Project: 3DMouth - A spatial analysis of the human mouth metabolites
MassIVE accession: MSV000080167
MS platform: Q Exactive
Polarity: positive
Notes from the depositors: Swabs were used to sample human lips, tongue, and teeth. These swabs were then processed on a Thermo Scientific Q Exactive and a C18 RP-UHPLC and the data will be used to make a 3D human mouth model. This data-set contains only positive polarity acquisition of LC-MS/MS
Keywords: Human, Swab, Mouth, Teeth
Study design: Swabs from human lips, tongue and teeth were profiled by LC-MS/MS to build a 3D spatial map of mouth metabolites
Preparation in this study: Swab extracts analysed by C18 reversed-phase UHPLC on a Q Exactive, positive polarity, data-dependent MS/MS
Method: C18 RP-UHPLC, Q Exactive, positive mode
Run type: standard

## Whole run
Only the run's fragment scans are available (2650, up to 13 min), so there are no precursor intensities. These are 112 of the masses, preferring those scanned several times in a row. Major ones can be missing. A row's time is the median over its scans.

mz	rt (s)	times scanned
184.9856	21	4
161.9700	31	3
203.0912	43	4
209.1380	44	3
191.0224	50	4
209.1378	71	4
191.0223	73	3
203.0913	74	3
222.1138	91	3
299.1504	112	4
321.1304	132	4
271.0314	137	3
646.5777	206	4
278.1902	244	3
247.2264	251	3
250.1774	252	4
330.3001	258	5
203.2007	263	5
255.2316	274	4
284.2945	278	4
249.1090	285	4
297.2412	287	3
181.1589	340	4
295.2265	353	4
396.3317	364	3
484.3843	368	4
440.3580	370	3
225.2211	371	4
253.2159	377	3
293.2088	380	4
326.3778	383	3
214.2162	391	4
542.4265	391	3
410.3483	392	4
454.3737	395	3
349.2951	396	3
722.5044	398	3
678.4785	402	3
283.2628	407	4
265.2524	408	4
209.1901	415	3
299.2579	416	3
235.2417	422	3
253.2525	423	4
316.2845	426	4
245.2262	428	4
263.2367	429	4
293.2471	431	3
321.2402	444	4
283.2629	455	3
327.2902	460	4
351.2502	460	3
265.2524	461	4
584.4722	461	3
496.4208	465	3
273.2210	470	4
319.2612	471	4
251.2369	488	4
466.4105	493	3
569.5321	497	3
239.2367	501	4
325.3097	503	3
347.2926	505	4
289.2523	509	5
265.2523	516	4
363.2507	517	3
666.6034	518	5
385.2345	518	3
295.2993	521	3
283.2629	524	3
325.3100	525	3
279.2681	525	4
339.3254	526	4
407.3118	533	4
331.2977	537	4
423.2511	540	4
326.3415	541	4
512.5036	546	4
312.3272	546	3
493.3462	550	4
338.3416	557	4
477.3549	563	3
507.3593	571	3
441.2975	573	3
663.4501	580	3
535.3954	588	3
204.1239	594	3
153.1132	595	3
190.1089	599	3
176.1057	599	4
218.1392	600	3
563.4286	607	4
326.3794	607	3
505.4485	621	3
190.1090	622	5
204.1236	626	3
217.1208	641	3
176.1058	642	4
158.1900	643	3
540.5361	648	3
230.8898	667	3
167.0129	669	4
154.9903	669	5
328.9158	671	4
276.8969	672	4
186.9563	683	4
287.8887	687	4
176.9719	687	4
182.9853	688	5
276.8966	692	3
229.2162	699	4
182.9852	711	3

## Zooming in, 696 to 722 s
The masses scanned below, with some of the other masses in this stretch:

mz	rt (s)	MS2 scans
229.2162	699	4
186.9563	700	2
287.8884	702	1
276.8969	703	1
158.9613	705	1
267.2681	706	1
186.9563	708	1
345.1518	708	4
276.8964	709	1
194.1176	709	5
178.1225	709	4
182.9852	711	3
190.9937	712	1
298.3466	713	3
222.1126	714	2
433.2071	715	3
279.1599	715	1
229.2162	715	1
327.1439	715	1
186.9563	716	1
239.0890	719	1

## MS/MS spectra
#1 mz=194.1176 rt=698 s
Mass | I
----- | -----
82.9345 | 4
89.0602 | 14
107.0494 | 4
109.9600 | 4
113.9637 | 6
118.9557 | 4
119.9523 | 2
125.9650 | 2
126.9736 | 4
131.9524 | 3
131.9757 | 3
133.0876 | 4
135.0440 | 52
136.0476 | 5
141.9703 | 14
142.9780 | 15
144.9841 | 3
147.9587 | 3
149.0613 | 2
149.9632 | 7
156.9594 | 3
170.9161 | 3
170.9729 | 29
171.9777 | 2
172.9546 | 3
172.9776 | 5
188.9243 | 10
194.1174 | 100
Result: Composition C11H16NO2+; not identified further.

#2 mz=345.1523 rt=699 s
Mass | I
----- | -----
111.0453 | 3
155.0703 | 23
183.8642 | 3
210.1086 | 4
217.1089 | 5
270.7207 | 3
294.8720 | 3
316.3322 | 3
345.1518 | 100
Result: Composition C14H26NaO8+; not identified further. Another ion of the same compound would help confirm this.

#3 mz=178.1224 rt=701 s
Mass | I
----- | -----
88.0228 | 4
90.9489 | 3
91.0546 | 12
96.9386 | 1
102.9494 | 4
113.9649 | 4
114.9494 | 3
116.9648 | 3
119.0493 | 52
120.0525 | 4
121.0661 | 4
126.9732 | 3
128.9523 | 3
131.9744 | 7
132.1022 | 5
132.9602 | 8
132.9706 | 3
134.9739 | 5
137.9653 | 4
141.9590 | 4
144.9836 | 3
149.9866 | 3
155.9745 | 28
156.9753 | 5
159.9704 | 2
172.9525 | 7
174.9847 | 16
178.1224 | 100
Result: Best ion formula, uncertain: C11H16NO+.

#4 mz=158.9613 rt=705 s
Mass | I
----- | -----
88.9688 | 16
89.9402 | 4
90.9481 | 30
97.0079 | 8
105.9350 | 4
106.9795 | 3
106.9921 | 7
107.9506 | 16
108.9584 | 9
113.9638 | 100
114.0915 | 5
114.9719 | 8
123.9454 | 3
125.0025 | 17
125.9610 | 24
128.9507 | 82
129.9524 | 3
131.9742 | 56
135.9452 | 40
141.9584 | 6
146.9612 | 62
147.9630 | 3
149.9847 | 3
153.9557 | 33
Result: Likely salt cluster ion. Confidence 0.80.

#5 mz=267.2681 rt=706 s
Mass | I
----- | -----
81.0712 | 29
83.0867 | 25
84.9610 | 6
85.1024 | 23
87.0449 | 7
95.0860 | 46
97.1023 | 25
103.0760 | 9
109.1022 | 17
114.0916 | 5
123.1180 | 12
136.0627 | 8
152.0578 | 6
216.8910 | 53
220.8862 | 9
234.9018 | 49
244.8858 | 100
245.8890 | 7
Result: Composition C18H35O+; not identified further. Some main peaks are unassigned, so the spectrum may be mixed.

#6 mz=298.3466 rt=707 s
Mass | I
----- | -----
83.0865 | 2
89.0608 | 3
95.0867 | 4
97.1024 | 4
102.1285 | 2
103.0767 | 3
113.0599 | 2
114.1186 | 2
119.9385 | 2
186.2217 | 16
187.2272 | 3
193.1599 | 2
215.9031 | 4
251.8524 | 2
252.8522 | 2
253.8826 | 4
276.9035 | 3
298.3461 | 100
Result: Composition C20H44N+; not identified further.

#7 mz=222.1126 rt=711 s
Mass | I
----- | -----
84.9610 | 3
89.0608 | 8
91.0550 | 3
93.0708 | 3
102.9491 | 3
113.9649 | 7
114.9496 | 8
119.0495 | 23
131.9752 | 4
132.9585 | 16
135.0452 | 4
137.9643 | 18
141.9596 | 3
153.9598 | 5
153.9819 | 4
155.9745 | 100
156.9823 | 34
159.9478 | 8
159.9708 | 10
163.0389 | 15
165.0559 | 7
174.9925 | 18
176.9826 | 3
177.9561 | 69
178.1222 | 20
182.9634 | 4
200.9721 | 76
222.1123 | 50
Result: Composition C12H16NO3+; not identified further. A better scan would help confirm this. Some main peaks are unassigned, so the spectrum may be mixed.

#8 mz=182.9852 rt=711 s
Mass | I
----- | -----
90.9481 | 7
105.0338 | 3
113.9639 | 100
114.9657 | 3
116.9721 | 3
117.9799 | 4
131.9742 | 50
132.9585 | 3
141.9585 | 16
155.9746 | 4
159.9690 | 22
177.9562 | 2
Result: Likely inorganic or metal-containing ion. Confidence 0.80.

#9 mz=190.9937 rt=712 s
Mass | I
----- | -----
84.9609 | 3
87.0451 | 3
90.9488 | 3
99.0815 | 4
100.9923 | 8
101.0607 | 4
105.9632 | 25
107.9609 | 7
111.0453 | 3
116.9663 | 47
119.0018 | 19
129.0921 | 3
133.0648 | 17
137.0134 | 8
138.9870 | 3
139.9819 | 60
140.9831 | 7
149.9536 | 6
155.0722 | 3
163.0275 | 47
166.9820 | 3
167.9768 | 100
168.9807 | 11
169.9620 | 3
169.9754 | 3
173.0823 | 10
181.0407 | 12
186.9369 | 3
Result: Likely inorganic or metal-containing ion. Confidence 0.80.

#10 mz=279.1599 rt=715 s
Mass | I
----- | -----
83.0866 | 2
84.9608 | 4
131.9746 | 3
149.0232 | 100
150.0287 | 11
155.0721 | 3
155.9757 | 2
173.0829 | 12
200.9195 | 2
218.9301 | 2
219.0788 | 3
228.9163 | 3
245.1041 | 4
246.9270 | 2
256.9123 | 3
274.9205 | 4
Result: Best ion formula, uncertain: C16H23O4+. Confidence 0.76. Class: Benzene and substituted derivatives.
Peaks: m/z 149.0232 C8H5O3+ (C8H18O lost)
Ranked candidates for C16H22O4 [M+H]+: Diisobutyl phthalate, CC(C)COC(=O)c1ccccc1C(=O)OCC(C)C, p=0.13; Dibutyl phthalate, CCCCOC(=O)c1ccccc1C(=O)OCCCC, p=0.04; other, p=0.83

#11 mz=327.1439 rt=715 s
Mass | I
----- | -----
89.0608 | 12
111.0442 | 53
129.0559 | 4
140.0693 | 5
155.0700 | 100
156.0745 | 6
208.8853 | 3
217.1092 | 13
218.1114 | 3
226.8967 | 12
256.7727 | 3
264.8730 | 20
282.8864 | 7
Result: Small ions: 111.0442 C6H7O2+. Formula candidates: C16H23O7+, score 0.28. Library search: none.

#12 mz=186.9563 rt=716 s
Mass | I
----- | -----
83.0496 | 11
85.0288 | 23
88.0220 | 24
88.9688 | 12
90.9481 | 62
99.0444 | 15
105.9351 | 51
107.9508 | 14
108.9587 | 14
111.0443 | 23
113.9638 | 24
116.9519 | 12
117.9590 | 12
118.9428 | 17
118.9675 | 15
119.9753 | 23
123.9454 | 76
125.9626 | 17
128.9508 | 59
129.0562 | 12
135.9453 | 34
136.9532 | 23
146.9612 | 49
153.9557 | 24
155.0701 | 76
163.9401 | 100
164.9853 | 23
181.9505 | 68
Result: Likely inorganic or metal-containing ion. Confidence 0.80.

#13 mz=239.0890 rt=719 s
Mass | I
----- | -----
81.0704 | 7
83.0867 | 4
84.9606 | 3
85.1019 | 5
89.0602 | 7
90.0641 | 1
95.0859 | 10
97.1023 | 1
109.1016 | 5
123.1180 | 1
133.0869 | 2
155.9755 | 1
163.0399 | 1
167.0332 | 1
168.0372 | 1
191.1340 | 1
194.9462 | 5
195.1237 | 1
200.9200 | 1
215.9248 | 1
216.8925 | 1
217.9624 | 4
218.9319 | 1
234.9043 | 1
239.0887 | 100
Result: Best ion formula, uncertain: C10H16NaO5+. Confidence 0.65.
Peaks: m/z 81.0704 C6H9+ (C4H7NaO5 lost); m/z 83.0867 C6H11+ (C4H5NaO5 lost); m/z 85.1019 C6H13+ (C4H3NaO5 lost); m/z 89.0602 C4H9O2+ (C6H7NaO3 lost); m/z 95.0859 C7H11+ (C3H5NaO5 lost); m/z 97.1023 C7H13+ (C3H3NaO5 lost); m/z 109.1016 C8H13+ (C2H3NaO5 lost); m/z 133.0869 C6H13O3+ (C4H3NaO2 lost); m/z 239.0887 C10H16NaO5+ (precursor)

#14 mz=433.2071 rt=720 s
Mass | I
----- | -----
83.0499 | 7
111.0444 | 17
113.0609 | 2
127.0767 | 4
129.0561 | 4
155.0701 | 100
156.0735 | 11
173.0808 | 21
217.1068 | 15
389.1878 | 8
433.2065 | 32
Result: Tentatively 1,4,7,14,17,20-hexaoxacyclohexacosane-8,13,21,26-tetrone, O=C1CCCCC(=O)OCCOCCOC(=O)CCCCC(=O)OCCOCCO1 (C20H32O10, [M+H]+). Confidence 0.66. Class: Carboxylic acids and derivatives.
Peaks: m/z 83.0499 C5H7O+; m/z 111.0444 C6H7O2+; m/z 155.0701 C8H11O3+; m/z 173.0808 C8H13O4+; m/z 217.1068 C10H17O5+; m/z 433.2065 C20H33O10+ (precursor)
Ranked candidates for C20H32O10 [M+H]+: 1,4,7,14,17,20-hexaoxacyclohexacosane-8,13,21,26-tetrone, O=C1CCCCC(=O)OCCOCCOC(=O)CCCCC(=O)OCCOCCO1, p=0.66; other, p=0.34

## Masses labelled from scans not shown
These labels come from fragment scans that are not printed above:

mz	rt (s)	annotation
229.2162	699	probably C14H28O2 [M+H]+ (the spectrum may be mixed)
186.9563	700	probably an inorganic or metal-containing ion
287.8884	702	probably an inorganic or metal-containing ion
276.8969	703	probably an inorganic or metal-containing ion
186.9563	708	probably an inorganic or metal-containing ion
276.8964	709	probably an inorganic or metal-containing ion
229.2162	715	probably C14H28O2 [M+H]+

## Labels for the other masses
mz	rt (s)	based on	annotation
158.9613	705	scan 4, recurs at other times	probably a salt cluster ion (perhaps background, or a peak's tail)
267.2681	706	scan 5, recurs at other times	probably C18H35O+ (the spectrum may be mixed) (perhaps background, or a peak's tail)
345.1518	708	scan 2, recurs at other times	probably C14H26NaO8+ (perhaps background, or a peak's tail)
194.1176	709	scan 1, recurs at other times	probably C11H16NO2+ (perhaps background, or a peak's tail)
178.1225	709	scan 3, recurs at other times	tentatively C11H16NO+ (perhaps background, or a peak's tail)
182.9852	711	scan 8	probably an inorganic or metal-containing ion
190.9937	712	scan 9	probably an inorganic or metal-containing ion
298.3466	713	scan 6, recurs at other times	probably C20H44N+ (perhaps background, or a peak's tail)
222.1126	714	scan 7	probably C12H16NO3+ (the spectrum may be mixed)
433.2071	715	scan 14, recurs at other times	tentatively 1,4,7,14,17,20-hexaoxacyclohexacosane-8,13,21,26-tetrone, C20H32O10 [M+H]+, usually a lab contaminant (perhaps background, or a peak's tail)
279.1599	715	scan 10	tentatively C16H23O4+
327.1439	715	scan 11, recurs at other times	no label (perhaps background, or a peak's tail)
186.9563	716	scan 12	probably an inorganic or metal-containing ion
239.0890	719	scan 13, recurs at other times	tentatively C10H16NaO5+ (perhaps background, or a peak's tail)